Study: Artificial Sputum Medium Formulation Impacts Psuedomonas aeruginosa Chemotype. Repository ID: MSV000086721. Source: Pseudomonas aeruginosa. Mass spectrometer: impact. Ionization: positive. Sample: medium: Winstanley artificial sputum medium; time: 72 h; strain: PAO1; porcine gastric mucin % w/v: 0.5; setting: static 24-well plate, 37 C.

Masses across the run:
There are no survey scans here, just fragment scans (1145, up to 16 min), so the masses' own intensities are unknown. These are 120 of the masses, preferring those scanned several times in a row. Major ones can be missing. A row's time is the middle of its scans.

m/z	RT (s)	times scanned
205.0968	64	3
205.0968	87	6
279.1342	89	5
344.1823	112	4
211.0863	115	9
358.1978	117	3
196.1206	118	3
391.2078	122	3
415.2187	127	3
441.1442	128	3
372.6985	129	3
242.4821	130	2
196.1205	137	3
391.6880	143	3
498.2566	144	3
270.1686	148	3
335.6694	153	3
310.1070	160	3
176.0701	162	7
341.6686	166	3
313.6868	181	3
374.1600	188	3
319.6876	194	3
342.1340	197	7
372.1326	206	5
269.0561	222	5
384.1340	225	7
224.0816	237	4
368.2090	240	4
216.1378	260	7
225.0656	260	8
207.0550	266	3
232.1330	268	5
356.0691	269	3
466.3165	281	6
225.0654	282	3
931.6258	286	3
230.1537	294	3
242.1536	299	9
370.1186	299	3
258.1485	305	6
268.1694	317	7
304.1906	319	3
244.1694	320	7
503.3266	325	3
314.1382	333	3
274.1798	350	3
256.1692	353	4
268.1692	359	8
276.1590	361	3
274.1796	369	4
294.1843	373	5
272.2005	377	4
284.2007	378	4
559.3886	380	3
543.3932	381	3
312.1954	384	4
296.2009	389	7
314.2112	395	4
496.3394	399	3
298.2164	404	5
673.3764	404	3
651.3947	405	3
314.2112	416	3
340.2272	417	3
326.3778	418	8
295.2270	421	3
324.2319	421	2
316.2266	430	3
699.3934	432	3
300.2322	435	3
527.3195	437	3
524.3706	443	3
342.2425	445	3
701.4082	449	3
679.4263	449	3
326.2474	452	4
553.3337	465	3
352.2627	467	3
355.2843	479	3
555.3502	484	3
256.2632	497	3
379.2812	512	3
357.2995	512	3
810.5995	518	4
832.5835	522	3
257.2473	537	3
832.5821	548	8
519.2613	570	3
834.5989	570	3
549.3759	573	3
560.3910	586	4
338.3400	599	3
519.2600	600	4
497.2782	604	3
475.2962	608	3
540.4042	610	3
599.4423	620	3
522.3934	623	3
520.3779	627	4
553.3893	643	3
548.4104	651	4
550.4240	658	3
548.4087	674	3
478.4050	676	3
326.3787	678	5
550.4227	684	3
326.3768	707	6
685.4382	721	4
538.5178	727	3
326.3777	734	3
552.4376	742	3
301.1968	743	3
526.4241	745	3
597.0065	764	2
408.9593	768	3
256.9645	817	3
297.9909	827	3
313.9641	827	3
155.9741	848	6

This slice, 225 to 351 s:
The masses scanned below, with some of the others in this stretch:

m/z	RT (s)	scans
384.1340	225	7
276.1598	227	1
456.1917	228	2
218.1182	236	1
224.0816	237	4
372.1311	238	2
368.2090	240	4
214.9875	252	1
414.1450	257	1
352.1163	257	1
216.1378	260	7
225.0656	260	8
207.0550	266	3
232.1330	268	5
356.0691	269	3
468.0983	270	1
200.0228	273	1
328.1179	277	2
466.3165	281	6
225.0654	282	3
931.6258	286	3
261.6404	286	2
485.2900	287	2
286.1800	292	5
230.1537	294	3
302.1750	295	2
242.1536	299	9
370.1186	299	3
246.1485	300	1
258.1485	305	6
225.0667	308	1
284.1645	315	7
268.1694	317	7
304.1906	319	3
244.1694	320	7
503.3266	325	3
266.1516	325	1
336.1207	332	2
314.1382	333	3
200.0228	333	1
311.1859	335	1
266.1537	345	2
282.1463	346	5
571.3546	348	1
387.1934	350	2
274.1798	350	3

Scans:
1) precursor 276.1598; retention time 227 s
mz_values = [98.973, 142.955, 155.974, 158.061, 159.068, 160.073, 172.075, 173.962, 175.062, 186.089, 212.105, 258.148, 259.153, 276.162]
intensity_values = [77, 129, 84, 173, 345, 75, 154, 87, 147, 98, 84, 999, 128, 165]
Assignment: The ion is C16H22NO3+. A better scan would help confirm this. Confidence 0.96.
Peak assignments: 276.162 = C16H22NO3+ (precursor); 258.148 = C16H20NO2+; 175.062 = C10H9NO2+•; 172.075 = C11H10NO+; 159.068 = C10H9NO+•

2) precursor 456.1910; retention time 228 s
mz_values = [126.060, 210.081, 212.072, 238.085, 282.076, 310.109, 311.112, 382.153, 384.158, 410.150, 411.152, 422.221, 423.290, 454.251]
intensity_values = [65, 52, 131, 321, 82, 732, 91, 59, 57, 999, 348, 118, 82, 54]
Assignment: Tentative composition C24H27FN3O5+. A better scan would help confirm this. Confidence 0.71.
Peak assignments: 410.150 = C22H21FN3O4+; 382.153 = C24H20N3O2+; 310.109 = C15H17FNO5+; 238.085 = C15H12NO2+; 212.072 = C10H11FNO3+

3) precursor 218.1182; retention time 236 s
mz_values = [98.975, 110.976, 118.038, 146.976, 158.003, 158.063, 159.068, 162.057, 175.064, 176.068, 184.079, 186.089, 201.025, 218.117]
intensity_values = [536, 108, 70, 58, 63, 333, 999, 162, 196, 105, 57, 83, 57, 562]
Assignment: The ion is C13H16NO2+. A better scan would help confirm this.

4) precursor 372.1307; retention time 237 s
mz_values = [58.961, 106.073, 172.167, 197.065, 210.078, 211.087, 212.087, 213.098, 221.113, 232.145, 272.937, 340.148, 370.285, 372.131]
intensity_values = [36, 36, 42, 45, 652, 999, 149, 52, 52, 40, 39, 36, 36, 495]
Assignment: Likely formula C20H16F3N3O ([M+H]+, ion C20H17F3N3O+). Confidence 0.74.
Peak assignments: 372.131 = C20H17F3N3O+ (precursor); 221.113 = C14H15F2+; 211.087 = C13H11N2O+; 210.078 = C13H10N2O+•
Candidates for C20H16F3N3O [M+H]+, with the chance of each: O=C(Nc1cccc(C(F)(F)F)c1)c1ccccc1NCc1ccncc1: 44%; something else: 56%

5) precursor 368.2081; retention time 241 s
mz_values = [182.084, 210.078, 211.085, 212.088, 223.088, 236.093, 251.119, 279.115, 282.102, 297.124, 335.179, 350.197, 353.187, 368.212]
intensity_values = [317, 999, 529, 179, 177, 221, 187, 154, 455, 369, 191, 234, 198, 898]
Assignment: Neutral losses: H2O to 350.197. No confident formula. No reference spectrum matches.

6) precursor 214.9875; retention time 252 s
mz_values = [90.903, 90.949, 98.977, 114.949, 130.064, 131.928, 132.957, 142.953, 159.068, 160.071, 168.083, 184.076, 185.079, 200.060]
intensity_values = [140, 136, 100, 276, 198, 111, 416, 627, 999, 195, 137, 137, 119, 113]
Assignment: Reads as inorganic or metal-containing ion. A better scan would help confirm this. Confidence 0.78.

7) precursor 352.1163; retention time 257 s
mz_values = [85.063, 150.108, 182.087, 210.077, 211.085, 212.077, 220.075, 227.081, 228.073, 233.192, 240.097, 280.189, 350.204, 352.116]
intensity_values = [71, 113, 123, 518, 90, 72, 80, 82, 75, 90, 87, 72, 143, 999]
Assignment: Tentative composition C18H19NNaO5+. A better scan would help confirm this.

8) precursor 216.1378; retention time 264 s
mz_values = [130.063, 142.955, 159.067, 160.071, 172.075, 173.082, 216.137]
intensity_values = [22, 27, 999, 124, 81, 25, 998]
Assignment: [M+H]+ of C14H17NO; best candidate, uncertain: Pseudane V, CCCCCc1cc(=O)c2ccccc2[nH]1. Confidence 0.55. Class: Quinolines and derivatives.
Peak assignments: 216.137 = C14H18NO+ (precursor); 172.075 = C11H10NO+; 159.067 = C10H9NO+•
Candidates for C14H17NO [M+H]+, with the chance of each: Pseudane V, CCCCCc1cc(=O)c2ccccc2[nH]1: 55%; 2-isopentylquinoline-4-one, CC(C)CCc1cc(=O)c2ccccc2[nH]1: 10%; something else: 35%

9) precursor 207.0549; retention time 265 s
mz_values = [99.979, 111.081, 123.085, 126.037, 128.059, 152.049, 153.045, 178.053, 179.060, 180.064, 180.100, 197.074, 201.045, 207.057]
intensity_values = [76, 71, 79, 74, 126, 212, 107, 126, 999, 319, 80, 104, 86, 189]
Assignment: [M+H-H2O]+ of C13H8N2O2; best candidate, uncertain: phenazine-1-carboxylic acid, O=C(O)c1cccc2nc3ccccc3nc12. Confidence 0.63. Class: Diazanaphthalenes. A better scan would help confirm this.
Peak assignments: 207.057 = C13H7N2O+ (precursor); 179.060 = C12H7N2+; 152.049 = C11H6N+
Candidates for C13H8N2O2 [M+H-H2O]+, with the chance of each: phenazine-1-carboxylic acid, O=C(O)c1cccc2nc3ccccc3nc12: 63%; phenazin-1-yl formate, O=COc1cccc2nc3ccccc3nc12: 9%; something else: 28%

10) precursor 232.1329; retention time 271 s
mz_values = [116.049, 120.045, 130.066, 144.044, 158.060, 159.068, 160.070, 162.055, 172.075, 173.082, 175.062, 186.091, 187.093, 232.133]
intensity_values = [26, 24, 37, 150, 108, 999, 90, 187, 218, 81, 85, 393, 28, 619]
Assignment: [M+H]+ of C14H17NO2; best candidate, uncertain: 1-hydroxy-2-pentylquinolin-4-one, CCCCCc1cc(=O)c2ccccc2n1O. Confidence 0.59. Class: Quinolines and derivatives.
Peak assignments: 232.133 = C14H18NO2+ (precursor); 186.091 = C12H12NO+; 172.075 = C11H10NO+; 162.055 = C9H8NO2+; 159.068 = C10H9NO+•; 158.060 = C10H8NO+; 144.044 = C9H6NO+
Candidates for C14H17NO2 [M+H]+, with the chance of each: 1-hydroxy-2-pentylquinolin-4-one, CCCCCc1cc(=O)c2ccccc2n1O: 59%; something else: 41%

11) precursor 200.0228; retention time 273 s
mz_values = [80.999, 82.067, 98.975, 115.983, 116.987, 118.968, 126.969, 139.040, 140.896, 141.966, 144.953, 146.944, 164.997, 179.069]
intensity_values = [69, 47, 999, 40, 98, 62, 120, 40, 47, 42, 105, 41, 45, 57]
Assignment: Reads as inorganic or metal-containing ion. Confidence 0.80.

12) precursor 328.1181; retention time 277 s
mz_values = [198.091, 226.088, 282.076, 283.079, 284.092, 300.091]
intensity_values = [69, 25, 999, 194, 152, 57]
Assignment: Likely formula C18H17NO5 ([M+H]+, ion C18H18NO5+). Confidence 0.73.
Peak assignments: 282.076 = C16H12NO4+; 198.091 = C13H12NO+

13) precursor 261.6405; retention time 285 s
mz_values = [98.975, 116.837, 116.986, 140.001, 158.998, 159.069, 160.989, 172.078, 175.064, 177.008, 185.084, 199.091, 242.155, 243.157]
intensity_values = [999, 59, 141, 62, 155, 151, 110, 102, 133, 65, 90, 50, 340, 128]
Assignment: Reads as inorganic or metal-containing ion. A better scan would help confirm this. Confidence 0.78.

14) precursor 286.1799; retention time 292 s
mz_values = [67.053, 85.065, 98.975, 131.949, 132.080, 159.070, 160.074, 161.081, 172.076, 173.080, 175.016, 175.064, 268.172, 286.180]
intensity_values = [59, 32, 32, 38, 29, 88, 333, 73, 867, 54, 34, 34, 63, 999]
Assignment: Likely formula C18H23NO2 ([M+H]+, ion C18H24NO2+). A better scan would help confirm this. Confidence 0.75.
Peak assignments: 286.180 = C18H24NO2+ (precursor); 172.076 = C11H10NO+; 160.074 = C10H10NO+

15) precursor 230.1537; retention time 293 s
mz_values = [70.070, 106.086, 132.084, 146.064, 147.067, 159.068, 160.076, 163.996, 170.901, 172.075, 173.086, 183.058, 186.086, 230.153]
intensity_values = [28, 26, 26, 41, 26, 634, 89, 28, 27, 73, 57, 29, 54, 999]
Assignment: Likely formula C15H19NO ([M+H]+, ion C15H20NO+). A better scan would help confirm this. Confidence 0.90.
Peak assignments: 230.153 = C15H20NO+ (precursor); 172.075 = C11H10NO+; 160.076 = C10H10NO+; 159.068 = C10H9NO+•
Candidates for C15H19NO [M+H]+, with the chance of each: 2-hexyl-1H-quinolin-4-one, CCCCCCc1cc(=O)c2ccccc2[nH]1 (in silico): 10%; something else: 90%

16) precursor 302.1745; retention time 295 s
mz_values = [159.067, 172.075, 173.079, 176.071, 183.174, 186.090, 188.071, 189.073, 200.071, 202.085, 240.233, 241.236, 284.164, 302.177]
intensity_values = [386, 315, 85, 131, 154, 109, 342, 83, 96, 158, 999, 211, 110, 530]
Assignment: Neutral losses: H2O to 284.164. No confident formula. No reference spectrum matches.

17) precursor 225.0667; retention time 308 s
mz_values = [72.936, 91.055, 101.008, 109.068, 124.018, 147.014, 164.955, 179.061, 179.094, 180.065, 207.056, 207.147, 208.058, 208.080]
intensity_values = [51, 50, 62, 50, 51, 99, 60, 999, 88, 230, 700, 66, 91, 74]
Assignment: Neutral losses: H2O to 207.056, CH2O2 to 179.061. Formula candidates: C11H14O3P+, score 0.63. Top candidate: [M+H]+ of C11H13O3P. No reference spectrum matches.

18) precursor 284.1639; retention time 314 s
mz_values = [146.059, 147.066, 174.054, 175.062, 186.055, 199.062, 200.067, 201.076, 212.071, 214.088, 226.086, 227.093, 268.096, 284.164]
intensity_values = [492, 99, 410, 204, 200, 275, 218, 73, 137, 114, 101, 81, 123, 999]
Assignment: Reads as metal adduct ion. Confidence 0.77.

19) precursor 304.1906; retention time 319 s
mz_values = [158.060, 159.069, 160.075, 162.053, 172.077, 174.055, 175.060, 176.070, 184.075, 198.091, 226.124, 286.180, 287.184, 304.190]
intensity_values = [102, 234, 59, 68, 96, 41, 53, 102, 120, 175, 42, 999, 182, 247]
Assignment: Tentative composition C18H26NO3+. A better scan would help confirm this. Confidence 0.90.
Peak assignments: 304.190 = C18H26NO3+ (precursor); 286.180 = C18H24NO2+; 176.070 = C10H10NO2+; 174.055 = C10H8NO2+; 158.060 = C10H8NO+

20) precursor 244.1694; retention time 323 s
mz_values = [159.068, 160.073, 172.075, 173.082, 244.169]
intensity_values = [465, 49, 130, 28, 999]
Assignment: HHQ, CCCCCCCc1cc(=O)c2ccccc2[nH]1; C16H21NO, [M+H]+. No standard was run. Confidence 1.00. Class: Quinolines and derivatives.
Peak assignments: 244.169 = C16H22NO+ (precursor); 172.075 = C11H10NO+ (piece *CCc1cc(=O)c2ccccc2[nH]1); 159.068 = C10H9NO+•
Candidates for C16H21NO [M+H]+, with the chance of each: HHQ, CCCCCCCc1cc(=O)c2ccccc2[nH]1: 100%; something else: 0%

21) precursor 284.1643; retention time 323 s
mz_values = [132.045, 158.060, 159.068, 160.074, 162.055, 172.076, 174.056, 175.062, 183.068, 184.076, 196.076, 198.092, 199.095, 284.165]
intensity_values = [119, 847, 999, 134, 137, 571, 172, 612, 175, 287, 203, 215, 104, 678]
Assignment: Level 3: related to the [M+H]+ ion of a known compound, CCCCCC=CCc1c(C)c(O)c2ccccc2[n+]1[O-], with -H2 (-2.0157 Da). Formula C18H21NO2, [M+H]+. Suggests two fewer hydrogens (one more ring or double bond). The link is tentative.
Peak assignments: 284.165 = C18H22NO2+ (precursor); 198.092 = C13H12NO+; 196.076 = C13H10NO+; 184.076 = C12H10NO+; 183.068 = C12H9NO+•; 175.062 = C10H9NO2+•; 174.056 = C10H8NO2+; 172.076 = C11H10NO+; 162.055 = C9H8NO2+; 159.068 = C10H9NO+•; 158.060 = C10H8NO+; 132.045 = C8H6NO+

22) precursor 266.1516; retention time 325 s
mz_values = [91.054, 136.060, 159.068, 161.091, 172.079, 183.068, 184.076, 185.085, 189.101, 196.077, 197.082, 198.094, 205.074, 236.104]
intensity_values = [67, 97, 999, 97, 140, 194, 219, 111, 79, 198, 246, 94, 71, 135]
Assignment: Likely formula C16H21NO ([M+Na]+, ion C16H21NNaO+). This ion alone may not settle the call. Confidence 0.90.
Peak assignments: 236.104 = C14H15NNaO+; 159.068 = C10H9NO+•; 91.054 = C7H7+

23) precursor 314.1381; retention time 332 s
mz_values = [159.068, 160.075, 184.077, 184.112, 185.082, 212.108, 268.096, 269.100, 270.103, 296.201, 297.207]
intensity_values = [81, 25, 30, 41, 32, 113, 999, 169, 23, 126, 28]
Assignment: Likely Coumarin 314, CCOC(=O)c1cc2cc3c4c(c2oc1=O)CCCN4CCC3 (C18H19NO4, [M+H]+). Confidence 0.86. Class: Coumarins and derivatives.
Peak assignments: 268.096 = C16H14NO3+; 184.112 = C13H14N+
Candidates for C18H19NO4 [M+H]+, with the chance of each: Coumarin 314, CCOC(=O)c1cc2cc3c4c(c2oc1=O)CCCN4CCC3: 86%; something else: 14%

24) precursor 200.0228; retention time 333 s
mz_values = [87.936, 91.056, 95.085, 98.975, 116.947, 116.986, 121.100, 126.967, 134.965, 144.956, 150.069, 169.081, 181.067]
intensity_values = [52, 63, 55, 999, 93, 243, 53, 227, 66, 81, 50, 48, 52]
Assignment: Reads as inorganic or metal-containing ion. Confidence 0.80.

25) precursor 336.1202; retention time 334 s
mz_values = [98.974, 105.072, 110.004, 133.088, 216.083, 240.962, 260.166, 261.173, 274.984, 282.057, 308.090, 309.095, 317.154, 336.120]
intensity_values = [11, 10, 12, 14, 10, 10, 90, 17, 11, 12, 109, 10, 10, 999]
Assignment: Elutes with scan 23, and together they fit one molecule, C18H19NO4, as [M+H]+ there and [M+Na]+ here. So this ion is probably C18H19NNaO4+.

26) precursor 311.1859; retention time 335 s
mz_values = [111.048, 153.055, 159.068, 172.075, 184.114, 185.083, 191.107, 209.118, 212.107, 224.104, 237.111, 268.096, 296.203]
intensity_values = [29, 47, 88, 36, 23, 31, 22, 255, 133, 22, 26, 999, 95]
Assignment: Tentative composition C17H27O5+. A better scan would help confirm this. Much of the strong signal is not assigned to this ion.

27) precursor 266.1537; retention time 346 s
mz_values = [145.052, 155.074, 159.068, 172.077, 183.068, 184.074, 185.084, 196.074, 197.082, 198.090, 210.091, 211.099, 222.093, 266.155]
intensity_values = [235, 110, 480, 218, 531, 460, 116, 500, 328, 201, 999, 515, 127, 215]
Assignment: Precursor ion composition C18H20NO+; no structure assigned.
Peak assignments: 266.155 = C18H20NO+ (precursor); 211.099 = C14H13NO+•; 210.091 = C14H12NO+; 198.090 = C13H12NO+; 197.082 = C13H11NO+•; 196.074 = C13H10NO+; 183.068 = C12H9NO+•; 159.068 = C10H9NO+•; 145.052 = C9H7NO+•

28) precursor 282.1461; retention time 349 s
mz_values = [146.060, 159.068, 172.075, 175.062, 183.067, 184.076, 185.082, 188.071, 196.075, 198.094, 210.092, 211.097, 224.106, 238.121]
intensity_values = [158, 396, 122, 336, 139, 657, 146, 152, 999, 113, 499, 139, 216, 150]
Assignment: Probably not a sample metabolite as such: calcium adduct ion, CaC9H26N2O5+. Confidence 0.79.

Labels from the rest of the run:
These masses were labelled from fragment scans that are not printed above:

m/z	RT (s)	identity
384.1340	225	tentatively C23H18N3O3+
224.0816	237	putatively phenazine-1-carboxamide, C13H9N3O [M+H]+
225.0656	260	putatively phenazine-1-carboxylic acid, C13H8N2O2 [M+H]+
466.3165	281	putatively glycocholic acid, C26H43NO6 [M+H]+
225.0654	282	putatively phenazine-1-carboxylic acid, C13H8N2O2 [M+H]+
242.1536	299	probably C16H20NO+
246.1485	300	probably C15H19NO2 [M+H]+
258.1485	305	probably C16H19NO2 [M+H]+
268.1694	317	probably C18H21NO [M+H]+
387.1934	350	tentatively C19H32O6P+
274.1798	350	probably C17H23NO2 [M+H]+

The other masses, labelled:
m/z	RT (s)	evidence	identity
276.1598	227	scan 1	probably C16H22NO3+
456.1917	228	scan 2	tentatively C24H27FN3O5+
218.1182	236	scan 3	probably C13H16NO2+
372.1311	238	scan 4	probably C20H16F3N3O [M+H]+
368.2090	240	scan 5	unknown
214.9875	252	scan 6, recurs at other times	probably an inorganic or metal-containing ion (perhaps background, or a peak's tail)
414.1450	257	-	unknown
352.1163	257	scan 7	tentatively C18H19NNaO5+
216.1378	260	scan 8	tentatively Pseudane V, C14H17NO [M+H]+
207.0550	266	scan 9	tentatively phenazine-1-carboxylic acid, C13H8N2O2 [M+H-H2O]+
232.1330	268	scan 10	tentatively 1-hydroxy-2-pentylquinolin-4-one, C14H17NO2 [M+H]+
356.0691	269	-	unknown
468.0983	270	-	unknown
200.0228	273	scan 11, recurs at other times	probably an inorganic or metal-containing ion (perhaps background, or a peak's tail)
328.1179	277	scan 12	probably C18H17NO5 [M+H]+
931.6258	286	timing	probably [2M+H]+ of the molecule that gives 466.3165 (putatively glycocholic acid)
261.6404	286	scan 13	probably an inorganic or metal-containing ion
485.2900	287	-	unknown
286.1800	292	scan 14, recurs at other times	probably C18H23NO2 [M+H]+ (perhaps background, or a peak's tail)
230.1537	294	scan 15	probably C15H19NO [M+H]+
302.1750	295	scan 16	unknown
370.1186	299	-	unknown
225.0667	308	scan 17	unknown
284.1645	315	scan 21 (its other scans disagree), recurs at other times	probably C18H21NO2 [M+H]+ (perhaps background, or a peak's tail)
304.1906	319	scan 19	tentatively C18H26NO3+
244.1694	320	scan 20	HHQ, C16H21NO [M+H]+
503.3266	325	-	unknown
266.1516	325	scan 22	probably C16H21NO [M+Na]+
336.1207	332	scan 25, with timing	probably [M+Na]+ of the molecule that gives 314.1382 (likely Coumarin 314), usually a lab contaminant
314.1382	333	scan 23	likely Coumarin 314, C18H19NO4 [M+H]+, usually a lab contaminant
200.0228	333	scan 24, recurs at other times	probably an inorganic or metal-containing ion (perhaps background, or a peak's tail)
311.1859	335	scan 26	tentatively C17H27O5+ (the spectrum may be mixed)
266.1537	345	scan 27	C18H20NO+
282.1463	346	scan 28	probably a calcium adduct ion
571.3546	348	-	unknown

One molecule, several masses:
- At 281 s, 2 masses probably come from one molecule, putatively glycocholic acid (C26H43NO6): 466.3165 [M+H]+ and 931.6258 [2M+H]+.
- At 333 s, 2 masses probably come from one molecule, likely Coumarin 314 (C18H19NO4), usually a lab contaminant: 314.1382 [M+H]+ and 336.1207 [M+Na]+.